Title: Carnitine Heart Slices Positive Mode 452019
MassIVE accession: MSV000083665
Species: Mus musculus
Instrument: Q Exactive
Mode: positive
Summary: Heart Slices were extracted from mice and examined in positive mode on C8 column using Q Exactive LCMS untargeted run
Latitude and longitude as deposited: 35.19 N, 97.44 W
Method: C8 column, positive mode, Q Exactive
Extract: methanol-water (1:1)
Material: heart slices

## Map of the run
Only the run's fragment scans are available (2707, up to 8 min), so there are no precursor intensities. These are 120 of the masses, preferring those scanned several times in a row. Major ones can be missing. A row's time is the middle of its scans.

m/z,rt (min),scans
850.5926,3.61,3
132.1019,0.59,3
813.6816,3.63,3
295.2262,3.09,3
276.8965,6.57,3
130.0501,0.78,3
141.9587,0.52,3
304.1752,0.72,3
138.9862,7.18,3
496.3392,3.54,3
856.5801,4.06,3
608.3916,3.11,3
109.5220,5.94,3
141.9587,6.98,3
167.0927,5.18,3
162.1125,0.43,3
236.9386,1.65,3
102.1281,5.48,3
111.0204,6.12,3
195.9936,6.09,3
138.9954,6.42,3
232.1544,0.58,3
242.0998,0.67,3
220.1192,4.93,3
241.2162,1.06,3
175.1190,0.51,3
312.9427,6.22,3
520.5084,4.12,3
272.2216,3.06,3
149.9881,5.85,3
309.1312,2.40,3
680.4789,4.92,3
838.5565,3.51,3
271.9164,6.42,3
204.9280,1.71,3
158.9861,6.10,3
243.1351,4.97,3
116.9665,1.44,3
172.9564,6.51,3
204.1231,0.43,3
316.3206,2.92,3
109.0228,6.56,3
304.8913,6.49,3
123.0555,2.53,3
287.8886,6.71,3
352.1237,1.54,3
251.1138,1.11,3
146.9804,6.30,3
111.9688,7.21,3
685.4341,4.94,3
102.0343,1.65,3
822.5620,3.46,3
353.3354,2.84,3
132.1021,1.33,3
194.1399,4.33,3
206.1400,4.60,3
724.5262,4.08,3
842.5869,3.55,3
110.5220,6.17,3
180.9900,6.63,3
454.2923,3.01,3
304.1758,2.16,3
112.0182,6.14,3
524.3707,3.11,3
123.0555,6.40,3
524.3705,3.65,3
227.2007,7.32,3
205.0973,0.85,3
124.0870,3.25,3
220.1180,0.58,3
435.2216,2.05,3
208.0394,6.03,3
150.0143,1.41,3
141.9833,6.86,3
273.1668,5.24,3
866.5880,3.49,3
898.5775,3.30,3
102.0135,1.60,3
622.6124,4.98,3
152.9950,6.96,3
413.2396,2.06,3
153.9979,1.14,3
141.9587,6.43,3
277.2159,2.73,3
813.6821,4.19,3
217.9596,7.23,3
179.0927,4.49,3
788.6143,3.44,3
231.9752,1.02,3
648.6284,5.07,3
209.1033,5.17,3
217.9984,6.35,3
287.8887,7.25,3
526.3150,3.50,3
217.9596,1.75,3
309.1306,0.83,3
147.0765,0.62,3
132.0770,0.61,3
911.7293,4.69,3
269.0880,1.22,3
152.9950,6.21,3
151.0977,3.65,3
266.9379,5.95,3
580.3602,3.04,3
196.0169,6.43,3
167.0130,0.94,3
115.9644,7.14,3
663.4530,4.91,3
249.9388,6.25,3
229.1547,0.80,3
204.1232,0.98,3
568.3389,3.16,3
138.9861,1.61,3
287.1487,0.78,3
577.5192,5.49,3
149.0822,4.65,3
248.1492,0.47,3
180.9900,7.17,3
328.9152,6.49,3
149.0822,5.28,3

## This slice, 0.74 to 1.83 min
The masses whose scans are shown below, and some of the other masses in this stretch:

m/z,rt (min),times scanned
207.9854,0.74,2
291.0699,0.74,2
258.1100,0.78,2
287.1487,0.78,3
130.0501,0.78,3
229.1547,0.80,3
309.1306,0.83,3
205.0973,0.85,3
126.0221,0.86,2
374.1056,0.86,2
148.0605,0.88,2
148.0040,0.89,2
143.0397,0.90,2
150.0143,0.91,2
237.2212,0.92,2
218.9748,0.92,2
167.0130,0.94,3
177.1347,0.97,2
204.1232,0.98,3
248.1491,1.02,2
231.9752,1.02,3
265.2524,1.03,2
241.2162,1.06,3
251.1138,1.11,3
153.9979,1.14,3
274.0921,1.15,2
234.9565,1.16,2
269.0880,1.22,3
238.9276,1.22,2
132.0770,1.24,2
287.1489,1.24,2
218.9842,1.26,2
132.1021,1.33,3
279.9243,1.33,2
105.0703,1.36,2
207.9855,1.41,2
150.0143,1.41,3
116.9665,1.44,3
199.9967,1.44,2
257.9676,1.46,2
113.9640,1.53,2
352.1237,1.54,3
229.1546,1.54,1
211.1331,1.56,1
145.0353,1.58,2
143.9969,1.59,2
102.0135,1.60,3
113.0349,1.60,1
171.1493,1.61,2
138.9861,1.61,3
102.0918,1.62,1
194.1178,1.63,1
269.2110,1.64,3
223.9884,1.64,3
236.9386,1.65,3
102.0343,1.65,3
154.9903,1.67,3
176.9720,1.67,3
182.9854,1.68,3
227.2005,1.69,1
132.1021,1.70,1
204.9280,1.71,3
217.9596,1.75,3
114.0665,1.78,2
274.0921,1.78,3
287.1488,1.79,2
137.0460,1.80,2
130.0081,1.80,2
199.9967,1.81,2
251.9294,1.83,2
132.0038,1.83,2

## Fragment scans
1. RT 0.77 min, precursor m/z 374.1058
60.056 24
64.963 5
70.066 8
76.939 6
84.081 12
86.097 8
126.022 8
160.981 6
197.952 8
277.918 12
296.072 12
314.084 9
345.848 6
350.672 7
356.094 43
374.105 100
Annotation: Composition C13H21NNaO10+; not identified further. A better scan would help confirm this.

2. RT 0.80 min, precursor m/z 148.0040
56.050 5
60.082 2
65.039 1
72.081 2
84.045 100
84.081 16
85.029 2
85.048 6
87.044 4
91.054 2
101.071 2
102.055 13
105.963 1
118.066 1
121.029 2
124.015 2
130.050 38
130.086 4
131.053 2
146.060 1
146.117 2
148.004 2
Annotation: Composition C2H7NNaO3S+; not identified further. Another ion of the same compound would help confirm this. Some main peaks are unassigned, so the spectrum may be mixed.

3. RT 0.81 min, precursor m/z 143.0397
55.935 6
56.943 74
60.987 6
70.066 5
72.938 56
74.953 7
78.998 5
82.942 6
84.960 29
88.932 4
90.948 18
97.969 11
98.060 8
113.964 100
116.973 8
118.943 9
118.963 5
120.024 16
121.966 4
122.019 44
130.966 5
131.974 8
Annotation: Low-mass fragments fit 98.060 C5H8NO+, 70.066 C4H8N+.

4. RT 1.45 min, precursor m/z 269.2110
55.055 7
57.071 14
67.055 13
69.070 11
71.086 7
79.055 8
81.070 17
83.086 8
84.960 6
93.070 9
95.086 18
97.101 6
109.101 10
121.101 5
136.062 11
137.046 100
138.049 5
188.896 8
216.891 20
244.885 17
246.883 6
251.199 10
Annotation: Composition C16H29O3+; not identified further. Some main peaks are unassigned, so the spectrum may be mixed.

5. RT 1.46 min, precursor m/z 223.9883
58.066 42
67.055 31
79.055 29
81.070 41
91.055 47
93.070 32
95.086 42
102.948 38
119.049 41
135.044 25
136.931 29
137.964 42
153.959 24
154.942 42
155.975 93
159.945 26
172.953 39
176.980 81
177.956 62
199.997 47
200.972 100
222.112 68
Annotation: Reads as inorganic or metal-containing ion. A better scan would help confirm this. Estimated probability 0.78.

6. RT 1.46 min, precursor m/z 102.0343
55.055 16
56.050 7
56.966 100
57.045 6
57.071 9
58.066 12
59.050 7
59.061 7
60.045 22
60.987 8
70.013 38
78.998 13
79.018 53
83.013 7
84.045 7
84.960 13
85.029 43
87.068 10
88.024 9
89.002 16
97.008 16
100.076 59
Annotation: No confident match or formula.

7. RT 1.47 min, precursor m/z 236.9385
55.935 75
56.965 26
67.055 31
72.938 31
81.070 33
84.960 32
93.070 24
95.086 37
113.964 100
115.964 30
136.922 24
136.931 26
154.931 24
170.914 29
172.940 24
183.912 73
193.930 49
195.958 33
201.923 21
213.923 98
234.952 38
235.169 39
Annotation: Reads as inorganic or metal-containing ion. Estimated probability 0.80.

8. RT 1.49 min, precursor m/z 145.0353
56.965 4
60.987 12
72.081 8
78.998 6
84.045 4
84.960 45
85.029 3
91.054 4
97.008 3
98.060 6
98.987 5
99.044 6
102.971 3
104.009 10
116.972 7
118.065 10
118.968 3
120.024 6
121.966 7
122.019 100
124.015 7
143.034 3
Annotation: Unassigned.

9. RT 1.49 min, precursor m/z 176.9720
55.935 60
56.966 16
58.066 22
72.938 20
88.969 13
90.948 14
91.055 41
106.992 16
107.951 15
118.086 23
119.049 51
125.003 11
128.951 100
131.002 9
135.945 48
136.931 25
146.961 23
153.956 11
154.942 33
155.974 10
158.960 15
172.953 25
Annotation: Reads as inorganic or metal-containing ion. Estimated probability 0.80.

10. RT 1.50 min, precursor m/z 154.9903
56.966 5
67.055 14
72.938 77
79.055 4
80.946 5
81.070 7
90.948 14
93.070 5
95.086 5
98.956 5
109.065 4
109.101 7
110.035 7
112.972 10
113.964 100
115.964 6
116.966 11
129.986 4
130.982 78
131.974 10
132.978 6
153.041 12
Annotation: Probably not a sample metabolite as such: iron adduct ion, FeC4H7N2O+. A better scan would help confirm this. Estimated probability 0.92.

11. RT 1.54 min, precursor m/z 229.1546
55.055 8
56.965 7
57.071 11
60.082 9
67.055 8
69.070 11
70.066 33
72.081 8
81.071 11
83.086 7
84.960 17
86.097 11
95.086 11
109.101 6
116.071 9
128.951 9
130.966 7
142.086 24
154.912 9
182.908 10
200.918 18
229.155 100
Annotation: Likely formula C11H20N2O3 ([M+H]+, ion C11H21N2O3+). A better scan would help confirm this. Estimated probability 0.71.
Peak assignments: 55.055 = C4H7+ | 57.071 = C4H9+ | 60.082 = C3H10N+ | 67.055 = C5H7+ | 69.070 = C5H9+ | 70.066 = C4H8N+ | 72.081 = C4H10N+ | 81.071 = C6H9+ | 83.086 = C6H11+ | 86.097 = C5H12N+ | 95.086 = C7H11+ | 109.101 = C8H13+ | 116.071 = C5H10NO2+ | 142.086 = C7H12NO2+ loss of C4H9NO | 229.155 = C11H21N2O3+ precursor

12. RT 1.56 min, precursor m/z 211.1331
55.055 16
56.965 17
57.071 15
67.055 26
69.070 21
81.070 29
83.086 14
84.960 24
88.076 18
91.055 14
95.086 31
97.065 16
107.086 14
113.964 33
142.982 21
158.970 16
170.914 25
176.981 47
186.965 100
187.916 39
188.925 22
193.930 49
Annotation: Low-mass fragments fit 107.086 C8H11+, 97.065 C6H9O+, 95.086 C7H11+, 91.055 C7H7+, 88.076 C4H10NO+, 83.086 C6H11+, 81.070 C6H9+, 69.070 C5H9+, 67.055 C5H7+, 57.071 C4H9+, 55.055 C4H7+.

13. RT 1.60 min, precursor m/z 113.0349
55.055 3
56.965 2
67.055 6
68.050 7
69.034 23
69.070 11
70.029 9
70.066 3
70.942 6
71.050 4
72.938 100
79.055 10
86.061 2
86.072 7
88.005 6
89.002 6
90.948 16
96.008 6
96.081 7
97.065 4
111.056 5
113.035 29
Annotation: Composition C4H5N2O2+; not identified further. A better scan would help confirm this. Some main peaks are unassigned, so the spectrum may be mixed.

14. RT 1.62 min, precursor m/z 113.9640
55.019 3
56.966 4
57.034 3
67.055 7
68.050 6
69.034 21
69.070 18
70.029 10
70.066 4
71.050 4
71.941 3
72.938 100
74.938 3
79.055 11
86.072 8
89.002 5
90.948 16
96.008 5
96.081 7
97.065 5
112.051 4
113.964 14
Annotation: Probably not a sample metabolite as such: iron adduct ion, FeC2H4NO+. A better scan would help confirm this. Estimated probability 0.92.

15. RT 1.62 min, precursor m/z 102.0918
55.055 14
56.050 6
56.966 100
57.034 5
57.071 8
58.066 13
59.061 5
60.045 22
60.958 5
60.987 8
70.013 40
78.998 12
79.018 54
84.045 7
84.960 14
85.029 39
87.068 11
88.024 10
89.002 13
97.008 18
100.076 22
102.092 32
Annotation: Tentative composition C5H12NO+. Some main peaks are unassigned, so the spectrum may be mixed.

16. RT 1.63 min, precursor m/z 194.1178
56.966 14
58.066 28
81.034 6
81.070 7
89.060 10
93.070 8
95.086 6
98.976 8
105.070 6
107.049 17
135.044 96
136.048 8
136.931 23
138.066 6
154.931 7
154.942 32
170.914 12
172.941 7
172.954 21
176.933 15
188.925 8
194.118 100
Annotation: Likely formula C11H15NO2 ([M+H]+, ion C11H16NO2+). Estimated probability 0.77.
Peak assignments: 58.066 = C3H8N+ | 81.034 = C5H5O+ | 81.070 = C6H9+ | 93.070 = C7H9+ | 95.086 = C7H11+ loss of C4H5NO2 | 105.070 = C8H9+ loss of C3H7NO2 | 107.049 = C7H7O+ loss of C4H9NO | 135.044 = C8H7O2+ loss of C3H9N | 194.118 = C11H16NO2+ precursor

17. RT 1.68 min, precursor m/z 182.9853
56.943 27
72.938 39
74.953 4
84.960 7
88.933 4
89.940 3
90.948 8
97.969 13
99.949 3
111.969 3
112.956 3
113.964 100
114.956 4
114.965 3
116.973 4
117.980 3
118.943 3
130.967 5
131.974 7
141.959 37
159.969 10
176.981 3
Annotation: Reads as inorganic or metal-containing ion. Estimated probability 0.80.

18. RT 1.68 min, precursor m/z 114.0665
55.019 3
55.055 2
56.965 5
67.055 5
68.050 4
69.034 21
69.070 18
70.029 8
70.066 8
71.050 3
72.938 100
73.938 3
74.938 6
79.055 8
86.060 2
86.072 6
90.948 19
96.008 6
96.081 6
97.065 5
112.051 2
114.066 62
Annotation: Tentative composition C4H8N3O+.

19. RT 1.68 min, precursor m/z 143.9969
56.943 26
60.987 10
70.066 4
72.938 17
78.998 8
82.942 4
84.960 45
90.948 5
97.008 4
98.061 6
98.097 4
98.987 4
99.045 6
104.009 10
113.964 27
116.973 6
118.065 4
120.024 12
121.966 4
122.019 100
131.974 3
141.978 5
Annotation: Reads as inorganic or metal-containing ion. A better scan would help confirm this. Estimated probability 0.78.

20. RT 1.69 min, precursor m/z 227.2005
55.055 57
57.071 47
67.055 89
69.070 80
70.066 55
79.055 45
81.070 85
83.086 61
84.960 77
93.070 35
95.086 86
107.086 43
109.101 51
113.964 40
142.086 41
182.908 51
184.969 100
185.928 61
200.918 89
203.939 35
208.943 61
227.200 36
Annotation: Low-mass fragments fit 109.101 C8H13+, 95.086 C7H11+, 83.086 C6H11+, 81.070 C6H9+, 69.070 C5H9+, 67.055 C5H7+, 57.071 C4H9+, 55.055 C4H7+.

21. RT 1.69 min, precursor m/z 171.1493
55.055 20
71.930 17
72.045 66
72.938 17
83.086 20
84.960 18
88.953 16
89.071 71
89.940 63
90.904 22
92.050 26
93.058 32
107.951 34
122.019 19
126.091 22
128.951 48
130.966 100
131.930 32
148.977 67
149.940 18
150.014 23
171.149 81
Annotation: Tentative composition C9H19N2O+. A better scan would help confirm this. Some main peaks are unassigned, so the spectrum may be mixed.

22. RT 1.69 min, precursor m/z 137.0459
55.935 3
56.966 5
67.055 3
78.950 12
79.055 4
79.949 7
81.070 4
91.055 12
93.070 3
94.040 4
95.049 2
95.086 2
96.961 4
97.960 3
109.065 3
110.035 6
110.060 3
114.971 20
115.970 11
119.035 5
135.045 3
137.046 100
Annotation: Tentative composition C5H5N4O+.

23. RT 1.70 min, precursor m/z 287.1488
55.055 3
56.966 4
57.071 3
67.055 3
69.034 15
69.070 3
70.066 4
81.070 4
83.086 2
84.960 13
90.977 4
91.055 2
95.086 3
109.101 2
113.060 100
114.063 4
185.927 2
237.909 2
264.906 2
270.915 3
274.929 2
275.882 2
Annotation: Likely C=C(C)C(=O)OCCOCCOCCOC(=O)C(=C)C (C14H22O6, [M+H]+). Estimated probability 0.71.
Possible structures for C14H22O6 [M+H]+ (probability): C=C(C)C(=O)OCCOCCOCCOC(=O)C(=C)C 0.71 | not listed 0.29
Peak assignments: 69.034 = C4H5O+ (piece *C(=O)C(=C)C) | 81.070 = C6H9+ | 113.060 = C6H9O2+ (piece *CCOC(=O)C(=C)C)

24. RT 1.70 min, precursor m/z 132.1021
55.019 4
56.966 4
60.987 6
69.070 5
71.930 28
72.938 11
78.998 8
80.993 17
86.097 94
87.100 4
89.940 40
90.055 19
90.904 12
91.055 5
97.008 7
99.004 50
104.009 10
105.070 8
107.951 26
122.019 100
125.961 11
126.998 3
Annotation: Likely formula C6H13NO2 ([M+H]+, ion C6H14NO2+). Some main peaks are unassigned, so the spectrum may be mixed.

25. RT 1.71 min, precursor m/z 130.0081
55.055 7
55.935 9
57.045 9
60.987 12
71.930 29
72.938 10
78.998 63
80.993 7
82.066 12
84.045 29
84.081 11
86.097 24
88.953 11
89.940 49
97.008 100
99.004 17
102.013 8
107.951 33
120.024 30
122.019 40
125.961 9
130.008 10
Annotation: Not annotated.

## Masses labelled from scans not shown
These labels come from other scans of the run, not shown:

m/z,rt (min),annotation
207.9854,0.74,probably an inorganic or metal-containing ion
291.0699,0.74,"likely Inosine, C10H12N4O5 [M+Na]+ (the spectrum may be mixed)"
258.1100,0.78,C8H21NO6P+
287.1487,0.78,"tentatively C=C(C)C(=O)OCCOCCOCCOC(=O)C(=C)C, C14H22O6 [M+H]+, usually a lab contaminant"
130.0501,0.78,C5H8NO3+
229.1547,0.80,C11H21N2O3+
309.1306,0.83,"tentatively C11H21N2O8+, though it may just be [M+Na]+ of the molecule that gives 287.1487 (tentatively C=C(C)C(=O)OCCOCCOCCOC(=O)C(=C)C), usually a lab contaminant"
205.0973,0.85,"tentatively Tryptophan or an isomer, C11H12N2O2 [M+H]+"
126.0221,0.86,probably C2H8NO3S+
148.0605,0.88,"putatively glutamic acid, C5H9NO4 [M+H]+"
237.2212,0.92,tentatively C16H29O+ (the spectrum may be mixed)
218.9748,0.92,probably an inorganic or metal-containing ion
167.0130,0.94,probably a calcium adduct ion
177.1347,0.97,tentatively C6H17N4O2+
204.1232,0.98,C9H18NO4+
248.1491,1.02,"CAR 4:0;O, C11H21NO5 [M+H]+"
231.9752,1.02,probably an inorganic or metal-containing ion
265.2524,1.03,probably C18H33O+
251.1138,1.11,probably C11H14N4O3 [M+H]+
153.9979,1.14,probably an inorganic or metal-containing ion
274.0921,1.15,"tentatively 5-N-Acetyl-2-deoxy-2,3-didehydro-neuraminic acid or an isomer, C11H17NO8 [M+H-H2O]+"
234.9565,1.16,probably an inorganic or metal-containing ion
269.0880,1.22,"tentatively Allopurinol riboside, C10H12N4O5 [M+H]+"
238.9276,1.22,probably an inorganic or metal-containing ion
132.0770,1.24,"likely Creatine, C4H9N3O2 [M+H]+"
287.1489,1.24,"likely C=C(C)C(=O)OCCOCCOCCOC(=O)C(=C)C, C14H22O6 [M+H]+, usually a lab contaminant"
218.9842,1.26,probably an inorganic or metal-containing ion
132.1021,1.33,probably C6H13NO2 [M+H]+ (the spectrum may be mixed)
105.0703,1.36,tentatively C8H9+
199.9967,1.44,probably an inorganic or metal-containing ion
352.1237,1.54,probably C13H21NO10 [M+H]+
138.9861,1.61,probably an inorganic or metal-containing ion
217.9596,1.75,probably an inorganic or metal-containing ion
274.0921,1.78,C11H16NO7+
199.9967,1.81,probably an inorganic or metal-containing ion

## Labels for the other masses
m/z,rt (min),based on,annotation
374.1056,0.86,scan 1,probably C13H21NNaO10+
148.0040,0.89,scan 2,probably C2H7NNaO3S+ (the spectrum may be mixed)
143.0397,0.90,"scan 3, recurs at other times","unlabelled (perhaps background, or a peak's tail)"
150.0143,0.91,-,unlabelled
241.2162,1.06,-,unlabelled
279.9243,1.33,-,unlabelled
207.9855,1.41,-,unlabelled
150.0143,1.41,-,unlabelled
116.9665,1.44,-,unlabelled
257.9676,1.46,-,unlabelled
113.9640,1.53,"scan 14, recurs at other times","probably an iron adduct ion (perhaps background, or a peak's tail)"
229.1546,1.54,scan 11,probably C11H20N2O3 [M+H]+
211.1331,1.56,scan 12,unlabelled
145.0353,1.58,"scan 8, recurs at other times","unlabelled (perhaps background, or a peak's tail)"
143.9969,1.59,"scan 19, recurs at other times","probably an inorganic or metal-containing ion (perhaps background, or a peak's tail)"
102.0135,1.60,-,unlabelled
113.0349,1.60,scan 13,probably C4H5N2O2+ (the spectrum may be mixed)
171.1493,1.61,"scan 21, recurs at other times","tentatively C9H19N2O+ (the spectrum may be mixed) (perhaps background, or a peak's tail)"
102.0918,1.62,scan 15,tentatively C5H12NO+ (the spectrum may be mixed)
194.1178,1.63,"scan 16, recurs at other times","probably C11H15NO2 [M+H]+ (perhaps background, or a peak's tail)"
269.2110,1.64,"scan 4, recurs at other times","probably C16H29O3+ (the spectrum may be mixed) (perhaps background, or a peak's tail)"
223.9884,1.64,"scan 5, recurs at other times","probably an inorganic or metal-containing ion (perhaps background, or a peak's tail)"
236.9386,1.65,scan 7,probably an inorganic or metal-containing ion
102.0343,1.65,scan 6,unlabelled
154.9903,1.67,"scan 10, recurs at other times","probably an iron adduct ion (perhaps background, or a peak's tail)"
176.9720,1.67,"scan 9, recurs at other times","probably an inorganic or metal-containing ion (perhaps background, or a peak's tail)"
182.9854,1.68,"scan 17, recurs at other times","probably an inorganic or metal-containing ion (perhaps background, or a peak's tail)"
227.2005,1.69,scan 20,unlabelled
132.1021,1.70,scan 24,probably C6H13NO2 [M+H]+ (the spectrum may be mixed)
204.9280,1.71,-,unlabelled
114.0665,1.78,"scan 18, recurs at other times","tentatively C4H8N3O+ (perhaps background, or a peak's tail)"
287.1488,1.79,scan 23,"likely C=C(C)C(=O)OCCOCCOCCOC(=O)C(=C)C, C14H22O6 [M+H]+, usually a lab contaminant"
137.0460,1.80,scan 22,tentatively C5H5N4O+
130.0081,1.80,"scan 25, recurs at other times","unlabelled (perhaps background, or a peak's tail)"
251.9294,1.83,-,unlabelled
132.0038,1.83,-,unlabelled